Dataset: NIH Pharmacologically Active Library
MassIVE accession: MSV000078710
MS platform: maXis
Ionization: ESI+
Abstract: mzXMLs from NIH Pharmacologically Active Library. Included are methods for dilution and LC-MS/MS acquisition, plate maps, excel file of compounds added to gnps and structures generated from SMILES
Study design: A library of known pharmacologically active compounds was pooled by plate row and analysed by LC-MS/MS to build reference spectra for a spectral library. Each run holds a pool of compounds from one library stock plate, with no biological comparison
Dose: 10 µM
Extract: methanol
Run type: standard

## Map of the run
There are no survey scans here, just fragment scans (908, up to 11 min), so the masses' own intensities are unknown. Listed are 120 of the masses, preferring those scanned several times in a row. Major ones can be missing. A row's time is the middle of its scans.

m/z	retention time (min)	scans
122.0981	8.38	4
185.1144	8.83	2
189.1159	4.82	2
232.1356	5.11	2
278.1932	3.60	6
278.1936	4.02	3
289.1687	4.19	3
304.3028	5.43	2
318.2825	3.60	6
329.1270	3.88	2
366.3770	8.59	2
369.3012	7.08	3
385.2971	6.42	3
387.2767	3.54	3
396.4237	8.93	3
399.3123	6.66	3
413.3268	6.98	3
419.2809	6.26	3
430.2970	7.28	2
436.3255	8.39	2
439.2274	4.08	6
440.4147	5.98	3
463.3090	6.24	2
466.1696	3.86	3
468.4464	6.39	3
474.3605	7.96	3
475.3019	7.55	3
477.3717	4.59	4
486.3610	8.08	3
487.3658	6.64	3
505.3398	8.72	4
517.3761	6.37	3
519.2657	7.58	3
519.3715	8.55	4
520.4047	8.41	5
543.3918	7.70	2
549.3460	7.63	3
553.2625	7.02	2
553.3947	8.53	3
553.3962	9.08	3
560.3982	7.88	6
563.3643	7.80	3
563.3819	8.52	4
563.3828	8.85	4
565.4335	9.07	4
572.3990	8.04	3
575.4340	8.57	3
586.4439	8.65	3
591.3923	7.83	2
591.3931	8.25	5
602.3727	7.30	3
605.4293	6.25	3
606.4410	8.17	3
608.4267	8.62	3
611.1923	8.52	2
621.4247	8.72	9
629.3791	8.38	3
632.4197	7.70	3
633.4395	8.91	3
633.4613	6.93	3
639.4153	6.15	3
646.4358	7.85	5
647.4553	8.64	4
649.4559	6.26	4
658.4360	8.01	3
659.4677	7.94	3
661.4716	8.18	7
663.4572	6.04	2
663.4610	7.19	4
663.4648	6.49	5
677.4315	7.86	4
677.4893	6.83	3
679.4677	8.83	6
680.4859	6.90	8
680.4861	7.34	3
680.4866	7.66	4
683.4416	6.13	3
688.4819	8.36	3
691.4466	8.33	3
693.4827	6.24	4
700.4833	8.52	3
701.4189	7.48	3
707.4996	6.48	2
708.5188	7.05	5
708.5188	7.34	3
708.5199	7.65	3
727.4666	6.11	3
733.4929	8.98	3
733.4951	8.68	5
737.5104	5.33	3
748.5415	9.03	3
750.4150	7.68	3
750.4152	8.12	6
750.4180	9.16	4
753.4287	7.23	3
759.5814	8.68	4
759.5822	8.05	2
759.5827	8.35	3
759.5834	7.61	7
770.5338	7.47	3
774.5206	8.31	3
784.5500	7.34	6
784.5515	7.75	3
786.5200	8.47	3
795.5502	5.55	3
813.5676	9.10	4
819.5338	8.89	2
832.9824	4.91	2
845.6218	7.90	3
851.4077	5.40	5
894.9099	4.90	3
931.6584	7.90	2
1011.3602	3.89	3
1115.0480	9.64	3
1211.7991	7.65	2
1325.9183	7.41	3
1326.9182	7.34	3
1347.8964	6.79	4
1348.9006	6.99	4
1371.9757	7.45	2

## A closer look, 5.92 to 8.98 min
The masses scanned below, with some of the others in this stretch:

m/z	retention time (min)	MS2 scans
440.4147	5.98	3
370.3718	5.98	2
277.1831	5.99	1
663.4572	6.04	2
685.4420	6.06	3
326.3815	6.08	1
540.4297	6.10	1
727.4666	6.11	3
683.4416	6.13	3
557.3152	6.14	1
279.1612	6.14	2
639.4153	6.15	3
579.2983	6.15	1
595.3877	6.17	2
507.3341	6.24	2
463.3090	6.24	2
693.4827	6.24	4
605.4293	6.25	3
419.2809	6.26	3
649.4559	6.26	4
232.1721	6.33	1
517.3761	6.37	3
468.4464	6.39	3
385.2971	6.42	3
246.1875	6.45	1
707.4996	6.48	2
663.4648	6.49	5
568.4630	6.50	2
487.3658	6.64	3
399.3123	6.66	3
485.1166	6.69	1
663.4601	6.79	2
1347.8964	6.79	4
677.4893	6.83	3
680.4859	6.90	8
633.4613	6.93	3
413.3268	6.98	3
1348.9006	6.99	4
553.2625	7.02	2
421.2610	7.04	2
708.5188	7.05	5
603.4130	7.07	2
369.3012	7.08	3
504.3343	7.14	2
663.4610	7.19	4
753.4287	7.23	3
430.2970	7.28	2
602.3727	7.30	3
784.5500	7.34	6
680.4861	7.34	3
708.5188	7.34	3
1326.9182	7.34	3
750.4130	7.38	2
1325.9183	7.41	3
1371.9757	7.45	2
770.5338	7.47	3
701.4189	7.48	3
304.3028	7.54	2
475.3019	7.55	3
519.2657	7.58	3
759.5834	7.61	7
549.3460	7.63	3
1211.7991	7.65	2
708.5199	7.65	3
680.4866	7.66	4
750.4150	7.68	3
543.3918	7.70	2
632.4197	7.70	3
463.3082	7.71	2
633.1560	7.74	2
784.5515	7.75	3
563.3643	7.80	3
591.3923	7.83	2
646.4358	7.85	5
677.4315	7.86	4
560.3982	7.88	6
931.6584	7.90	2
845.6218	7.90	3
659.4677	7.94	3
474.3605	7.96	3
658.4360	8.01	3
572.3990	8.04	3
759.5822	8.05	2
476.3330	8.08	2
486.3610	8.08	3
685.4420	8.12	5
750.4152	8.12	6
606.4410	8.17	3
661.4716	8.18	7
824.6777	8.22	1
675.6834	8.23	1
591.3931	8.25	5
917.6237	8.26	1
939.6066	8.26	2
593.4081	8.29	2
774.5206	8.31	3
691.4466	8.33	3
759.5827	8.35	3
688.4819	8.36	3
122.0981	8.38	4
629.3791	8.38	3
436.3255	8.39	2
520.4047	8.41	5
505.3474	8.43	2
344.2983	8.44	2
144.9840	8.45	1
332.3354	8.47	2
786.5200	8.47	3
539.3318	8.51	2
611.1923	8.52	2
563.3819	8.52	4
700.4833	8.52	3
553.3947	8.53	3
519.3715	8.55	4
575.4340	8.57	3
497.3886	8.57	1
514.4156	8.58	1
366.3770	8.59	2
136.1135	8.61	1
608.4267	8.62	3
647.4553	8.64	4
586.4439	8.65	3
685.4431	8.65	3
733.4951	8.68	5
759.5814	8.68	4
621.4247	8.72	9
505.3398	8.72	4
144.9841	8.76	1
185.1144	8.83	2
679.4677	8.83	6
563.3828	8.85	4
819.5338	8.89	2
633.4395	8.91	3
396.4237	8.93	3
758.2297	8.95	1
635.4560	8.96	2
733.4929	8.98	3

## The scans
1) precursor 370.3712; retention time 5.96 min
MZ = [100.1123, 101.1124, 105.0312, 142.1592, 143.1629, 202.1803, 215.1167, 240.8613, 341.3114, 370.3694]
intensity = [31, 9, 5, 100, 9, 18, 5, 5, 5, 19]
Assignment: Best ion formula, uncertain: C23H48NO2+. This scan alone may not settle the call.
Peak formulas, by exact mass:
100.1123 C6H14N+
142.1592 C9H20N+
202.1803 C11H24NO2+ loss of C12H24
370.3694 C23H48NO2+ precursor

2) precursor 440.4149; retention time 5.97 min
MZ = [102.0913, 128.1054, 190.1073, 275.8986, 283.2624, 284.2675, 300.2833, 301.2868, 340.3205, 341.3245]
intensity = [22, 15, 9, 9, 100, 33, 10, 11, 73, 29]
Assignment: C27H54NO3+; most likely C27H53NO3 as [M+H]+. No structure assigned. This scan alone may not settle the call.
Peak formulas, by exact mass:
102.0913 C5H12NO+
128.1054 C7H14NO+
283.2624 C18H35O2+ loss of C9H19NO
340.3205 C21H42NO2+ loss of C6H12O
Candidates for C27H53NO3 [M+H]+, with the chance of each:
18% CCCCCCCCCCCCCCCC(=O)OCCN1C(C)(C)CC(O)CC1(C)C (in silico)
82% none of these

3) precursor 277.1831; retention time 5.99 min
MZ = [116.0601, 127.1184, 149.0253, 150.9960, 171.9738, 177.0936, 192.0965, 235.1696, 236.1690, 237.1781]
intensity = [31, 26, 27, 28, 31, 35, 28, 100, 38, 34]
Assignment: Best ion formula, uncertain: C17H25O3+. This scan alone may not settle the call. Some main peaks are unassigned, so the spectrum may be mixed.

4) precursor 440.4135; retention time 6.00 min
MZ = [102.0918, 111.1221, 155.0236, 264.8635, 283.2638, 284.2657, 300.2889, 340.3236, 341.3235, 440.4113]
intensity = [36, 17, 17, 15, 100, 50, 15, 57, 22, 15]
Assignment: The ion is C27H54NO3+. This scan alone may not settle the call. Some main peaks are unassigned, so the spectrum may be mixed.

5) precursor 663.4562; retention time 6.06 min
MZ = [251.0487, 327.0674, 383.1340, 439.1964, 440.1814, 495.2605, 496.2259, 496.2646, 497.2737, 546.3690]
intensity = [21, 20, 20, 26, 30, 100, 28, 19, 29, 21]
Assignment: Best ion formula, uncertain: C42H64O4P+. This scan alone may not settle the call. Some main peaks are unassigned, so the spectrum may be mixed.

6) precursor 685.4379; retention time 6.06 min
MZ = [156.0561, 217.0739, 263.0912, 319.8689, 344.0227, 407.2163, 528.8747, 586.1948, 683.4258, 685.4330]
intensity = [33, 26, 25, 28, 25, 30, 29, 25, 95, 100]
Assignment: Best ion formula, uncertain: C42H63NaO4P+. This ion alone may not settle the call.

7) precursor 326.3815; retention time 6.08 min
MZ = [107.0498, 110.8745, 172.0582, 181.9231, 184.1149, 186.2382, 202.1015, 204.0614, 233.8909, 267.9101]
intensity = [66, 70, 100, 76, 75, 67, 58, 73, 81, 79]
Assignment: Best ion formula, uncertain: C22H48N+. This scan alone may not settle the call. Some main peaks are unassigned, so the spectrum may be mixed.

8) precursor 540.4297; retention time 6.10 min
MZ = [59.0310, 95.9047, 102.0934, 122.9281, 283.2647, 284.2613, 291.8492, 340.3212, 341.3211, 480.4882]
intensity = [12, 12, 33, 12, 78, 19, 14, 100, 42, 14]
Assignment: Best ion formula, uncertain: C31H58NO6+. This scan alone may not settle the call. Some main peaks are unassigned, so the spectrum may be mixed.

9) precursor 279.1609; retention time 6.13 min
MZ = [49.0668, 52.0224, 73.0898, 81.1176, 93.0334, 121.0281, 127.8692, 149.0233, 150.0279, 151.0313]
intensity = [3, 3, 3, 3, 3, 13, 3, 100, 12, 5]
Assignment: Best ion formula, uncertain: C16H23O4+. This scan alone may not settle the call.
Peak formulas, by exact mass:
121.0281 C7H5O2+ loss of C9H18O2
149.0233 C8H5O3+ loss of C8H18O
Candidates for C16H22O4 [M+H]+, with the chance of each:
19% Dibutyl phthalate, CCCCOC(=O)c1ccccc1C(=O)OCCCC
3% Diisobutyl phthalate, CC(C)COC(=O)c1ccccc1C(=O)OCC(C)C
3% Butyl isobutyl phthalate, CCCCOC(=O)c1ccccc1C(=O)OCC(C)C
75% none of these

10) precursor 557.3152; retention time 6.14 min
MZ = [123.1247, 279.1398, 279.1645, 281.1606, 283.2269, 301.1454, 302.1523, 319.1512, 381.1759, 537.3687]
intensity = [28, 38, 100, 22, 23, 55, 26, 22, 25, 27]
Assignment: Best ion formula, uncertain: C32H45O8+. This ion alone may not settle the call. Some main peaks are unassigned, so the spectrum may be mixed.

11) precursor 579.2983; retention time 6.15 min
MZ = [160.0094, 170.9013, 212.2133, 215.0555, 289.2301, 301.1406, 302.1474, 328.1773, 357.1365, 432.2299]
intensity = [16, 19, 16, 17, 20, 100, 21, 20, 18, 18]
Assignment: Best ion formula, uncertain: C32H44NaO8+. This scan alone may not settle the call.
Peak formulas, by exact mass:
215.0555 C9H11O6+
357.1365 C20H21O6+

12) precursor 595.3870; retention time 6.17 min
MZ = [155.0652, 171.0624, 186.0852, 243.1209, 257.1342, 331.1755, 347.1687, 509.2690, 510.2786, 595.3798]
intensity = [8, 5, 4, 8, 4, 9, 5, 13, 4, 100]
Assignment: Tentatively CC(C)CCC(O)C(C)C1C(OC2OC(CO)C(O)C(O)C2O)CC2C3CC=C4CC(O)CCC4(C)C3CC(=O)C21C or a related isomer (C33H54O9, [M+H]+).

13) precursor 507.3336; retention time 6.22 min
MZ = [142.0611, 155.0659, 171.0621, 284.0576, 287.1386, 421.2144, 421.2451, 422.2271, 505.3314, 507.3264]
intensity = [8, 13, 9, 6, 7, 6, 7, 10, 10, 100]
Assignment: Best ion formula, uncertain: C29H47O7+. This scan alone may not settle the call.

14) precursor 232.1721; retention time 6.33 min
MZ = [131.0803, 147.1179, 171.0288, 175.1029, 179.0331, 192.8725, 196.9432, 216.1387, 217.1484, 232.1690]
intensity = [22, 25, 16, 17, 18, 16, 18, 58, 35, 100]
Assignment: Best ion formula, uncertain: C15H22NO+. This scan alone may not settle the call. Some main peaks are unassigned, so the spectrum may be mixed.

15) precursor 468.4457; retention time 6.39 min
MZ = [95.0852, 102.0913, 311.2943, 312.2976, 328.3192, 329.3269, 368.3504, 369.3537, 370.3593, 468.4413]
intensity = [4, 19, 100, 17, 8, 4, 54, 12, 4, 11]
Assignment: Tentatively CCCCCCCCCCCCCCCCCC(=O)OCCN1C(C)(C)CC(O)CC1(C)C or a related isomer (C29H57NO3, [M+H]+).
Peak formulas, by exact mass:
95.0852 C7H11+
102.0913 C5H12NO+
311.2943 C20H39O2+ loss of C9H19NO
328.3192 C20H42NO2+ loss of C9H16O
368.3504 C23H46NO2+ loss of C6H12O
468.4413 C29H58NO3+ precursor

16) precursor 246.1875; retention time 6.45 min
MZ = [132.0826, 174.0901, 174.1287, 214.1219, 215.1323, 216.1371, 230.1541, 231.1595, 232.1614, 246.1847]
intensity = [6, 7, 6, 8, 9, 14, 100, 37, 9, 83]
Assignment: C16H24NO+; most likely C16H23NO as [M+H]+. No structure assigned.
Peak formulas, by exact mass:
174.0901 C11H12NO+ loss of C5H12
174.1287 C12H16N+ loss of C4H8O
216.1371 C14H18NO+ loss of C2H6
230.1541 C15H20NO+ loss of CH4
246.1847 C16H24NO+ precursor
Candidates for C16H23NO [M+H]+, with the chance of each:
33% 5,7-ditert-butyl-2-methyl-1,3-benzoxazole, Cc1nc2cc(C(C)(C)C)cc(C(C)(C)C)c2o1
4% 6,8-ditert-butyl-2H-pyrano[2,3-c]pyridine, CC(C)(C)c1cc2c(c(C(C)(C)C)n1)OCC=C2
63% none of these

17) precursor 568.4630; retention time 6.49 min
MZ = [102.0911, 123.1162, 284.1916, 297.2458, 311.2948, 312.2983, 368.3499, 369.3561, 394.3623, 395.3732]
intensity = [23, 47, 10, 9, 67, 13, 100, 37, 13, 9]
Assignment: Best ion formula, uncertain: C33H62NO6+. This scan alone may not settle the call.
Peak formulas, by exact mass:
102.0911 C5H12NO+
123.1162 C9H15+
311.2948 C20H39O2+
368.3499 C23H46NO2+
394.3623 C25H48NO2+ loss of C8H14O4
Candidates for C33H61NO6 [M+H]+, with the chance of each:
13% CCCCCCCCCCCCCCCCCC(=O)OCCN1C(C)(C)CC(OC(=O)CCC(=O)O)CC1(C)C (in silico)
87% none of these

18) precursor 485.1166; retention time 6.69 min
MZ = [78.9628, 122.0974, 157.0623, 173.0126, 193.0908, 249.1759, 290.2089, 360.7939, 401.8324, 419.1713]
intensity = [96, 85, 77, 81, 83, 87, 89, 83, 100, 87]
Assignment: Best ion formula, uncertain: C23H21F3N2NaO3S+. This ion alone may not settle the call. Some main peaks are unassigned, so the spectrum may be mixed.

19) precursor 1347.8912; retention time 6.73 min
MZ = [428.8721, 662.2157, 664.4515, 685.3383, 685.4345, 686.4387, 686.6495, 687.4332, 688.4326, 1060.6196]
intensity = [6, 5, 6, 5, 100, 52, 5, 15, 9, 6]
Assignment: The ion is C84H126NaO8P2+. This ion alone may not settle the call. Some main peaks are unassigned, so the spectrum may be mixed.

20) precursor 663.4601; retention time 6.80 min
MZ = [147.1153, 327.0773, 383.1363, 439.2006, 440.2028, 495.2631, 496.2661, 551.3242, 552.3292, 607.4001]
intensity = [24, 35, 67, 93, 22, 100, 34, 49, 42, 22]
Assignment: Likely Tris(2,4-di-tert-butylphenyl)phosphate, CC(C)(C)c1ccc(OP(=O)(Oc2ccc(C(C)(C)C)cc2C(C)(C)C)Oc2ccc(C(C)(C)C)cc2C(C)(C)C)c(C(C)(C)C)c1 (C42H63O4P, [M+H]+).
Peak formulas, by exact mass:
147.1153 C11H15+
383.1363 C22H24O4P+
439.2006 C26H32O4P+
495.2631 C30H40O4P+ loss of C12H24
551.3242 C34H48O4P+ loss of C8H16
Candidates for C42H63O4P [M+H]+, with the chance of each:
82% Tris(2,4-di-tert-butylphenyl)phosphate, CC(C)(C)c1ccc(OP(=O)(Oc2ccc(C(C)(C)C)cc2C(C)(C)C)Oc2ccc(C(C)(C)C)cc2C(C)(C)C)c(C(C)(C)C)c1
18% none of these

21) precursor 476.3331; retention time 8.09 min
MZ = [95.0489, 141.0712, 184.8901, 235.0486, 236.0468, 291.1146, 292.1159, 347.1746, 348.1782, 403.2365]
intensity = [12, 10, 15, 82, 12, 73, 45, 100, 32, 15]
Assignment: C28H47NO3P+; most likely C28H43O3P as [M+NH4]+. No structure assigned.
Peak formulas, by exact mass:
141.0712 C11H9+
235.0486 C12H12O3P+
291.1146 C16H20O3P+ loss of C12H27N
347.1746 C20H28O3P+ loss of C8H19N
403.2365 C24H36O3P+ loss of C4H11N
Candidates for C28H43O3P [M+NH4]+, with the chance of each:
41% bis(2,4-ditert-butylphenyl) hydrogen phosphite, CC(C)(C)c1ccc(OP(O)Oc2ccc(C(C)(C)C)cc2C(C)(C)C)c(C(C)(C)C)c1
59% none of these

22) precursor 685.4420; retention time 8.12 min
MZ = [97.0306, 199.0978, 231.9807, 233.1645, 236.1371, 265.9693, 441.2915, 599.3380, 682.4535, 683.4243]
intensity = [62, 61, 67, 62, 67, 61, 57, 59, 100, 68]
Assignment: Best ion formula, uncertain: C42H63NaO4P+. This ion alone may not settle the call.

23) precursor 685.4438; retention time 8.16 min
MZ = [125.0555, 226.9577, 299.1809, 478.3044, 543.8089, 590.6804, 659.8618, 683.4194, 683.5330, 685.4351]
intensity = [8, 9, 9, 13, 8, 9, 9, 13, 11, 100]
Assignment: Best ion formula, uncertain: C42H63NaO4P+. This ion alone may not settle the call.

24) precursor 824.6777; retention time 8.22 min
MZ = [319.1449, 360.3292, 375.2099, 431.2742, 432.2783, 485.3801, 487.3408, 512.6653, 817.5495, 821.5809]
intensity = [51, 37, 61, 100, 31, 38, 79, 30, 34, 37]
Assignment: Best ion formula, uncertain: C52H90NO6+.

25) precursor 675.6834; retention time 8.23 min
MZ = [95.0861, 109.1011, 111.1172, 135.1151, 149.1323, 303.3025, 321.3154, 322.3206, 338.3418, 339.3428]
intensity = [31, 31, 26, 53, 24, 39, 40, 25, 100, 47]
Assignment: The ion is C44H87N2O2+.
Peak formulas, by exact mass:
95.0861 C7H11+
109.1011 C8H13+
111.1172 C8H15+
135.1151 C10H15+
149.1323 C11H17+
321.3154 C22H41O+
338.3418 C22H44NO+

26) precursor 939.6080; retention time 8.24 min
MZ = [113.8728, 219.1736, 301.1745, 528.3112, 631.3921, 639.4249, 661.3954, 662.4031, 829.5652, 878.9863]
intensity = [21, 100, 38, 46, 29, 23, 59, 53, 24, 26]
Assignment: [M+Na]+ of C56H84O10; best candidate, uncertain: CC(C)(C)c1cc(CCC(=O)OCC(CO)(COC(=O)CCc2cc(C(C)(C)C)c(O)c(C(C)(C)C)c2)COC(=O)CCc2cc(C(C)(C)C)c(O)c(C(C)(C)C)c2)cc(C(C)(C)C)c1O. This ion alone may not settle the call.
Peak formulas, by exact mass:
301.1745 C17H26NaO3+

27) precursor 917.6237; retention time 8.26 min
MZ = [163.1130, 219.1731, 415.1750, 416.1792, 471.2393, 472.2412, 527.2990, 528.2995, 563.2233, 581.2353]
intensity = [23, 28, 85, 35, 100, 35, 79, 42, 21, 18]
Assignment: Comes out with scan 26, and together they fit one molecule, C56H84O10, as [M+Na]+ there and [M+H]+ here. [M+H]+ of C56H84O10; best candidate, uncertain: CC(C)(C)c1cc(CCC(=O)OCC(CO)(COC(=O)CCc2cc(C(C)(C)C)c(O)c(C(C)(C)C)c2)COC(=O)CCc2cc(C(C)(C)C)c(O)c(C(C)(C)C)c2)cc(C(C)(C)C)c1O. This scan alone may not settle the call.
Peak formulas, by exact mass:
163.1130 C11H15O+
219.1731 C15H23O+
415.1750 C23H27O7+
471.2393 C27H35O7+
527.2990 C31H43O7+
563.2233 C32H35O9+
581.2353 C32H37O10+
Candidates for C56H84O10 [M+H]+, with the chance of each:
59% CC(C)(C)c1cc(CCC(=O)OCC(CO)(COC(=O)CCc2cc(C(C)(C)C)c(O)c(C(C)(C)C)c2)COC(=O)CCc2cc(C(C)(C)C)c(O)c(C(C)(C)C)c2)cc(C(C)(C)C)c1O
41% none of these

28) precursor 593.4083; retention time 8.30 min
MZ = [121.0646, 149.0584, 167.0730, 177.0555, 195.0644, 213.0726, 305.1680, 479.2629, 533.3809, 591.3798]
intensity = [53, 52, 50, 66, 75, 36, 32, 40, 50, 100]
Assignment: C32H58NaO8+; most likely C32H58O8 as [M+Na]+. No structure assigned. This scan alone may not settle the call.
Peak formulas, by exact mass:
121.0646 C8H9O+
177.0555 C10H9O3+
305.1680 C16H26NaO4+
479.2629 C24H40NaO8+ loss of C8H18
Candidates for C32H58O8 [M+Na]+, with the chance of each:
41% tris(2-ethylhexyl) 2-acetyloxypropane-1,2,3-tricarboxylate, CCCCC(CC)COC(=O)CC(CC(=O)OCC(CC)CCCC)(OC(C)=O)C(=O)OCC(CC)CCCC
5% CC(=O)OC(CC(=O)OCCCCCC(C)C)(CC(=O)OCCCCCC(C)C)C(=O)OCCCCCC(C)C
54% none of these

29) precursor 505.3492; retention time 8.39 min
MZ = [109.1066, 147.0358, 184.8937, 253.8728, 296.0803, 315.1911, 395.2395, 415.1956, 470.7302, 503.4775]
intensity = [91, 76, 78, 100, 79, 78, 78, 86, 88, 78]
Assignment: Best ion formula, uncertain: C30H49O6+. This scan alone may not settle the call.

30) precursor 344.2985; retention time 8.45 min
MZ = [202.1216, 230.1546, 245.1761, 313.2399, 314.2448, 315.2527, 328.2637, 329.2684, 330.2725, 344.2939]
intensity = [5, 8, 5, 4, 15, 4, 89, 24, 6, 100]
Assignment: Best ion formula, uncertain: C23H38NO+. This scan alone may not settle the call.
Peak formulas, by exact mass:
202.1216 C13H16NO+ loss of C10H22
230.1546 C15H20NO+ loss of C8H18
314.2448 C21H32NO+ loss of C2H6
328.2637 C22H34NO+ loss of CH4
344.2939 C23H38NO+ precursor

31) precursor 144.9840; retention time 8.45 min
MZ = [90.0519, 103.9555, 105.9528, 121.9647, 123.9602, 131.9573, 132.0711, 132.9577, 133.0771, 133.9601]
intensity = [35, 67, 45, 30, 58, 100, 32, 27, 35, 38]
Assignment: Likely inorganic or metal-containing ion.

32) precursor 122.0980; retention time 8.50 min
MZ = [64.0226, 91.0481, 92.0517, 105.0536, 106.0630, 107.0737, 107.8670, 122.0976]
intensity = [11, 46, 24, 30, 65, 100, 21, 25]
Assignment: C8H12N+; most likely C8H11N as [M+H]+. No structure assigned. This scan alone may not settle the call.
Peak formulas, by exact mass:
106.0630 C7H8N+ loss of CH4
122.0976 C8H12N+ precursor

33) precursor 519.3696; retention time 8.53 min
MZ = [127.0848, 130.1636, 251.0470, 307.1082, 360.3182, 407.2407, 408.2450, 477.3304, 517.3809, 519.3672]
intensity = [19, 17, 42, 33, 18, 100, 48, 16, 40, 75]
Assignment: Best ion formula, uncertain: C29H52NaO6+. This scan alone may not settle the call. Some main peaks are unassigned, so the spectrum may be mixed.

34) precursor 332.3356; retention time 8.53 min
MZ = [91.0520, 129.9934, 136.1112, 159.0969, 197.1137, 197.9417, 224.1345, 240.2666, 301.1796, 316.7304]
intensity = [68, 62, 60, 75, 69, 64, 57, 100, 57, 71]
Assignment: Best ion formula, uncertain: C23H42N+. This scan alone may not settle the call. Some main peaks are unassigned, so the spectrum may be mixed.

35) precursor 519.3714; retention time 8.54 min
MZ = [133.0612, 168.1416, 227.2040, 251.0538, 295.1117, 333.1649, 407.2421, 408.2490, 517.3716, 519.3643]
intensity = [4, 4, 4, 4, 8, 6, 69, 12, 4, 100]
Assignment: Best ion formula, uncertain: C29H52NaO6+. This scan alone may not settle the call.
Peak formulas, by exact mass:
133.0612 C7H10NaO+
295.1117 C13H20NaO6+
333.1649 C17H26NaO5+ loss of C12H26O
407.2421 C21H36NaO6+ loss of C8H16
519.3643 C29H52NaO6+ precursor

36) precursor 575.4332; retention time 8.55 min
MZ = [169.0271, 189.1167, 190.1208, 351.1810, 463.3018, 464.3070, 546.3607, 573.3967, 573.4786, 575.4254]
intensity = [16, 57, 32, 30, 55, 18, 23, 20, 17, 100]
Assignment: Best ion formula, uncertain: C33H60NaO6+. This scan alone may not settle the call. Some main peaks are unassigned, so the spectrum may be mixed.

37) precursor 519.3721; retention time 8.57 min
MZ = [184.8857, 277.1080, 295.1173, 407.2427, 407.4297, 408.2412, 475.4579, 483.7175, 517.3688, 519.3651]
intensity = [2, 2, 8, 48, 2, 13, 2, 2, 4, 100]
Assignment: Best ion formula, uncertain: C29H52NaO6+. This scan alone may not settle the call.
Peak formulas, by exact mass:
295.1173 C13H20NaO6+
407.2427 C21H36NaO6+ loss of C8H16
519.3651 C29H52NaO6+ precursor

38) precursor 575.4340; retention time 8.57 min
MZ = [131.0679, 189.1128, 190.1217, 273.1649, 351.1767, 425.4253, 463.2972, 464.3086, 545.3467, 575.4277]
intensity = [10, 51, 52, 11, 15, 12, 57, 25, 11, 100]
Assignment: Best ion formula, uncertain: C33H60NaO6+. This scan alone may not settle the call.

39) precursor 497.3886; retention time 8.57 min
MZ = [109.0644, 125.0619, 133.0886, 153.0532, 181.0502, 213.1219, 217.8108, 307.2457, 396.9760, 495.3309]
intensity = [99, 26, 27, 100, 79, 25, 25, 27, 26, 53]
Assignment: Best ion formula, uncertain: C29H53O6+. This ion alone may not settle the call. Some main peaks are unassigned, so the spectrum may be mixed.

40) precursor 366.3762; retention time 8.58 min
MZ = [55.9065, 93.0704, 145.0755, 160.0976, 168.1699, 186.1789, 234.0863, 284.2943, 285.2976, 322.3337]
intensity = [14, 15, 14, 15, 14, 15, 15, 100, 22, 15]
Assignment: Best ion formula, uncertain: C24H48NO+. This scan alone may not settle the call. Some main peaks are unassigned, so the spectrum may be mixed.

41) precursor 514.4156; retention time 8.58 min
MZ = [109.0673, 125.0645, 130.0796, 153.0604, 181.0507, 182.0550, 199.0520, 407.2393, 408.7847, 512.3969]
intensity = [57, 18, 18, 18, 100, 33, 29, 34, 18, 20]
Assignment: Best ion formula, uncertain: C29H56NO6+. This ion alone may not settle the call. Some main peaks are unassigned, so the spectrum may be mixed.

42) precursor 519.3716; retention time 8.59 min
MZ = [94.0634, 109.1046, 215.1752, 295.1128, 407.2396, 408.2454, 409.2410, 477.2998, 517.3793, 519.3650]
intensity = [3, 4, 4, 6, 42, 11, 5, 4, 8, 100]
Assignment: Best ion formula, uncertain: C29H52NaO6+. This scan alone may not settle the call.
Peak formulas, by exact mass:
295.1128 C13H20NaO6+
407.2396 C21H36NaO6+ loss of C8H16
519.3650 C29H52NaO6+ precursor

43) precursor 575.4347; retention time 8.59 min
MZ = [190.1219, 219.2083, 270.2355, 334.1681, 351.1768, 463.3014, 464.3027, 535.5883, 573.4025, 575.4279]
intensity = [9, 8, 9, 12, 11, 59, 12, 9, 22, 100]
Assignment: Best ion formula, uncertain: C33H60NaO6+. This scan alone may not settle the call.

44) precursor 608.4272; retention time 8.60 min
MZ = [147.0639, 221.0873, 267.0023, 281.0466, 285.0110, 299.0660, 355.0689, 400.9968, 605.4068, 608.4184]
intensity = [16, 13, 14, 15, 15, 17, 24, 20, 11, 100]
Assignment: Best ion formula, uncertain: C36H60NNaO3P+. This ion alone may not settle the call.

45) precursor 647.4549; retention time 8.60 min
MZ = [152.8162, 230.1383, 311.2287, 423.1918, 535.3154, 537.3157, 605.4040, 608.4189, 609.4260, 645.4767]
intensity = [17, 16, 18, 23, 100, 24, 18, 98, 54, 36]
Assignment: Best ion formula, uncertain: C42H64O3P+. This scan alone may not settle the call.

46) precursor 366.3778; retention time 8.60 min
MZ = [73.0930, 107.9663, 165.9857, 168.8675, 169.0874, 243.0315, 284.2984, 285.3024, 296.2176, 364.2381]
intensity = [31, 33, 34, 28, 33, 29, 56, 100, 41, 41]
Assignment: Best ion formula, uncertain: C24H48NO+. This scan alone may not settle the call. Some main peaks are unassigned, so the spectrum may be mixed.

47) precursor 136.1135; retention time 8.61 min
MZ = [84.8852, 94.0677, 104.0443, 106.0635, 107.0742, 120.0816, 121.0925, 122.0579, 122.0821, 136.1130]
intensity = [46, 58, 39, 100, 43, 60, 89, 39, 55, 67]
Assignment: Best ion formula, uncertain: C9H14N+. This scan alone may not settle the call. Some main peaks are unassigned, so the spectrum may be mixed.

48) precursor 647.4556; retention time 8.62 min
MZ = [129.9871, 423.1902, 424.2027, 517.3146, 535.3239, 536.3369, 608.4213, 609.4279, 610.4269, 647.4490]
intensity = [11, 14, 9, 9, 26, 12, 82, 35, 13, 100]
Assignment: Best ion formula, uncertain: C42H64O3P+. This scan alone may not settle the call.

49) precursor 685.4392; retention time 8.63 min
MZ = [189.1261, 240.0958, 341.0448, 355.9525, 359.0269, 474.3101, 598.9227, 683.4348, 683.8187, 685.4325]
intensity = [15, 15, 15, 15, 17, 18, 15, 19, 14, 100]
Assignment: The ion is C42H63NaO4P+. This ion alone may not settle the call.

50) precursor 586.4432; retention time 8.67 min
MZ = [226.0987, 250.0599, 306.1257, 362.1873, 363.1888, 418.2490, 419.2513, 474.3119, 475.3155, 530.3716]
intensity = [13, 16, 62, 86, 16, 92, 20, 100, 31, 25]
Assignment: C36H61NO3P+; most likely C36H60NO3P as [M+H]+. No structure assigned. Likely class: Benzene and substituted derivatives.
Peak formulas, by exact mass:
250.0599 C12H13NO3P+
362.1873 C20H29NO3P+
418.2490 C24H37NO3P+ loss of C12H24
474.3119 C28H45NO3P+ loss of C8H16
530.3716 C32H53NO3P+ loss of C4H8
Candidates for C36H60NO3P [M+H]+, with the chance of each:
11% CCCCN(CCCC)P(=O)(Oc1ccc(C(C)(C)C)cc1C(C)(C)C)Oc1ccc(C(C)(C)C)cc1C(C)(C)C (in silico)
3% CC(C)(C)c1cc(C(C)(C)C)c(OP(N)(=O)Oc2c(C(C)(C)C)cc(C(C)(C)C)cc2C(C)(C)C)c(C(C)(C)C)c1 (in silico)
86% none of these

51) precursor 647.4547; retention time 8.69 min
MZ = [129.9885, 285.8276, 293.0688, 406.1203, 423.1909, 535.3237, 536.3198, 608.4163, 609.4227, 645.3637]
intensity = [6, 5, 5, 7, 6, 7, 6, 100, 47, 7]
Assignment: Best ion formula, uncertain: C42H64O3P+. This scan alone may not settle the call.

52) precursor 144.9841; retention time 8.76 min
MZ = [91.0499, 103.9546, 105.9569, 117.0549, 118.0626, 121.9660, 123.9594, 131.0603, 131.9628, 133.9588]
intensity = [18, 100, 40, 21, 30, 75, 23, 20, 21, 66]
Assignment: Likely inorganic or metal-containing ion.

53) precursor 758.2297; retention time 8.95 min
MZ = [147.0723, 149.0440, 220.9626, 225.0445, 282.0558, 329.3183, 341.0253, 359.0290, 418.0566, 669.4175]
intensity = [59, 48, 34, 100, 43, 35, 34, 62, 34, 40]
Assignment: Likely siloxane background ion. This scan alone may not settle the call.

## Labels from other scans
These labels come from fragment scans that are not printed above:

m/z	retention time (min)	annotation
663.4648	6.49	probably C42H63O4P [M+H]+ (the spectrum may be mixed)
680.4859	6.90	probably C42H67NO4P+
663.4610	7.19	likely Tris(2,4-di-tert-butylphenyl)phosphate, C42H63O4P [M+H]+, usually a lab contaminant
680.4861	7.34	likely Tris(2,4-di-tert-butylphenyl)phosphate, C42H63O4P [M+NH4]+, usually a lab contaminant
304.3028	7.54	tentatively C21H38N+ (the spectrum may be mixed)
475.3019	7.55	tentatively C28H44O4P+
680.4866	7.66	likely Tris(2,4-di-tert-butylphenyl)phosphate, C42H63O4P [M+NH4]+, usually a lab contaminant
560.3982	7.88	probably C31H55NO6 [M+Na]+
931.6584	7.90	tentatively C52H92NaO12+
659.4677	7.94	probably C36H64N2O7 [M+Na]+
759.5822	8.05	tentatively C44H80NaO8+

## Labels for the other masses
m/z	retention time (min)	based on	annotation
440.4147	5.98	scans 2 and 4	probably C27H53NO3 [M+H]+
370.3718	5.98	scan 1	tentatively C23H48NO2+
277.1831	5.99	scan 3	tentatively C17H25O3+ (the spectrum may be mixed)
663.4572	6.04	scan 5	tentatively C42H64O4P+ (the spectrum may be mixed)
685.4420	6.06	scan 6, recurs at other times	tentatively C42H63NaO4P+ (perhaps background, or a peak's tail)
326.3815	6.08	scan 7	tentatively C22H48N+ (the spectrum may be mixed)
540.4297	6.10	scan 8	tentatively C31H58NO6+ (the spectrum may be mixed)
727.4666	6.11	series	likely an ethoxylated polymer, one of a series with steps of C2H4O
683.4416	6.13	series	likely an ethoxylated polymer, one of a series with steps of C2H4O
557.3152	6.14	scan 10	tentatively C32H45O8+ (the spectrum may be mixed)
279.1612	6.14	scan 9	tentatively C16H23O4+
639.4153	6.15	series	likely an ethoxylated polymer, one of a series with steps of C2H4O
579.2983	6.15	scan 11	tentatively C32H44NaO8+
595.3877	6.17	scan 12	tentatively CC(C)CCC(O)C(C)C1C(OC2OC(CO)C(O)C(O)C2O)CC2C3CC=C4CC(O)CCC4(C)C3CC(=O)C21C or an isomer, C33H54O9 [M+H]+, though it lies in a PEG-type series
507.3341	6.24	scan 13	tentatively C29H47O7+, in a PEG-type series, so probably a contaminant
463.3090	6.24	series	likely an ethoxylated polymer, one of a series with steps of C2H4O
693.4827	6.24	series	likely an ethoxylated polymer, one of a series with steps of C2H4O
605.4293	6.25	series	likely an ethoxylated polymer, one of a series with steps of C2H4O
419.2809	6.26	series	likely an ethoxylated polymer, one of a series with steps of C2H4O
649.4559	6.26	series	likely an ethoxylated polymer, one of a series with steps of C2H4O
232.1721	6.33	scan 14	tentatively C15H22NO+ (the spectrum may be mixed)
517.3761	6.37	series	likely an ethoxylated polymer, one of a series with steps of C2H4O
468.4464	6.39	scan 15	tentatively CCCCCCCCCCCCCCCCCC(=O)OCCN1C(C)(C)CC(O)CC1(C)C or an isomer, C29H57NO3 [M+H]+, usually a lab contaminant
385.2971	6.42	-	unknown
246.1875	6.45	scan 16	probably C16H23NO [M+H]+
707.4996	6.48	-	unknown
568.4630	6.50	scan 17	tentatively C33H62NO6+
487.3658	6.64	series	likely an ethoxylated polymer, one of a series with steps of C2H4O
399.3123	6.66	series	likely an ethoxylated polymer, one of a series with steps of C2H4O
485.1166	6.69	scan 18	tentatively C23H21F3N2NaO3S+ (the spectrum may be mixed)
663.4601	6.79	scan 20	likely Tris(2,4-di-tert-butylphenyl)phosphate, C42H63O4P [M+H]+, usually a lab contaminant
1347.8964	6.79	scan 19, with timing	probably [2M+Na]+ of the molecule that gives 663.4601 (likely Tris(2,4-di-tert-butylphenyl)phosphate), usually a lab contaminant
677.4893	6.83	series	likely an ethoxylated polymer, one of a series with steps of C2H4O
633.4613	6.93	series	likely an ethoxylated polymer, one of a series with steps of C2H4O
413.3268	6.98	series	likely an ethoxylated polymer, one of a series with steps of C2H4O
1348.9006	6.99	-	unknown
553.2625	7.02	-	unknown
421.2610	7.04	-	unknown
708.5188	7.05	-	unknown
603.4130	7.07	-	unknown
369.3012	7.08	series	likely an ethoxylated polymer, one of a series with steps of C2H4O
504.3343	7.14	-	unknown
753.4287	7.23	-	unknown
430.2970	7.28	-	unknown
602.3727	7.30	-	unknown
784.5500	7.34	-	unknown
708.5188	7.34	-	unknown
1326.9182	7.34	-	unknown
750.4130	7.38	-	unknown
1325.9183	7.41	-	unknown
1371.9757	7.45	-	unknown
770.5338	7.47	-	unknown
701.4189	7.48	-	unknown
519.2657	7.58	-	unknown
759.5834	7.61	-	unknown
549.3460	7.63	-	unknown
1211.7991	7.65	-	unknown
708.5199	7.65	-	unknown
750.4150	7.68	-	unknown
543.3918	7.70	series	likely an ethoxylated polymer, one of a series with steps of C2H4O
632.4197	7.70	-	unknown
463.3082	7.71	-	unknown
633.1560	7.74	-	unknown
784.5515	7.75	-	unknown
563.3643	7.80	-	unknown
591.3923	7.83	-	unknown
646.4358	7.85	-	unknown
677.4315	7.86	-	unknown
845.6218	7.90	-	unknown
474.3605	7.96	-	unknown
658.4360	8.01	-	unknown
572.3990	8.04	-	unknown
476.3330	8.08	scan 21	probably C28H43O3P [M+NH4]+
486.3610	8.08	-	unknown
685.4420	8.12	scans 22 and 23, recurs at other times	tentatively C42H63NaO4P+ (perhaps background, or a peak's tail)
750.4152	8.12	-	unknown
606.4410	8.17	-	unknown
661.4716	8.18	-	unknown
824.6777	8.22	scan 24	tentatively C52H90NO6+
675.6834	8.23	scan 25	C44H87N2O2+
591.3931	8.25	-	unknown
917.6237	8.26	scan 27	tentatively CC(C)(C)c1cc(CCC(=O)OCC(CO)(COC(=O)CCc2cc(C(C)(C)C)c(O)c(C(C)(C)C)c2)COC(=O)CCc2cc(C(C)(C)C)c(O)c(C(C)(C)C)c2)cc(C(C)(C)C)c1O, C56H84O10 [M+H]+, usually a lab contaminant
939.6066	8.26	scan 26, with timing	probably [M+Na]+ of the molecule that gives 917.6237 (C56H84O10), usually a lab contaminant
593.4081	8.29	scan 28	probably C32H58O8 [M+Na]+
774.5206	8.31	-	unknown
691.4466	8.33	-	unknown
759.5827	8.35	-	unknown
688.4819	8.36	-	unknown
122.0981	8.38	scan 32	probably C8H11N [M+H]+
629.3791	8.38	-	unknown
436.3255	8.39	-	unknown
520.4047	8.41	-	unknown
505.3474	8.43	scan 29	tentatively C30H49O6+
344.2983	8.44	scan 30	tentatively C23H38NO+
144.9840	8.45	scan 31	probably an inorganic or metal-containing ion
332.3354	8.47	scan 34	tentatively C23H42N+ (the spectrum may be mixed)
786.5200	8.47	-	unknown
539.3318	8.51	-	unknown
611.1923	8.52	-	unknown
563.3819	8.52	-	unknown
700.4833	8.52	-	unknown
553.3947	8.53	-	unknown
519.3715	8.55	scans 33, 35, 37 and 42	tentatively C29H52NaO6+ (the spectrum may be mixed)
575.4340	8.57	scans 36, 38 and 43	tentatively C33H60NaO6+ (the spectrum may be mixed)
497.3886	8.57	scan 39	tentatively C29H53O6+ (the spectrum may be mixed)
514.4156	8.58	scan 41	tentatively C29H56NO6+ (the spectrum may be mixed)
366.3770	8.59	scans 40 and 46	tentatively C24H48NO+ (the spectrum may be mixed)
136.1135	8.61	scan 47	tentatively C9H14N+ (the spectrum may be mixed)
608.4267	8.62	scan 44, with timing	probably [M+Na]+ of the molecule that gives 586.4439 (C36H60NO3P)
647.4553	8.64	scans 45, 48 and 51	tentatively C42H64O3P+
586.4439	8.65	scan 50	probably C36H60NO3P [M+H]+
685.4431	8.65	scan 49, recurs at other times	probably C42H63NaO4P+ (perhaps background, or a peak's tail)
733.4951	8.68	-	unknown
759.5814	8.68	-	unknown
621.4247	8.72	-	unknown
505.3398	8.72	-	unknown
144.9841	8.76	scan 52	probably an inorganic or metal-containing ion
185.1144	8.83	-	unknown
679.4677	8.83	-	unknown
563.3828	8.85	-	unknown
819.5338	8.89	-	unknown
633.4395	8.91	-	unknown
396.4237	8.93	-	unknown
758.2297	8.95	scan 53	probably a siloxane background ion
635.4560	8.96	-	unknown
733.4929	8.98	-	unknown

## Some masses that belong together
- At 6.79 min, 2 masses probably come from one molecule, likely Tris(2,4-di-tert-butylphenyl)phosphate (C42H63O4P), usually a lab contaminant: 663.4601 [M+H]+ and 1347.8964 [2M+Na]+.
- At 8.26 min, 2 masses probably come from one molecule, tentatively CC(C)(C)c1cc(CCC(=O)OCC(CO)(COC(=O)CCc2cc(C(C)(C)C)c(O)c(C(C)(C)C)c2)COC(=O)CCc2cc(C(C)(C)C)c(O)c(C(C)(C)C)c2)cc(C(C)(C)C)c1O (C56H84O10), usually a lab contaminant: 917.6237 [M+H]+ and 939.6066 [M+Na]+.
- At 8.65 min, 2 masses probably come from one molecule, C36H60NO3P: 586.4439 [M+H]+ and 608.4267 [M+Na]+.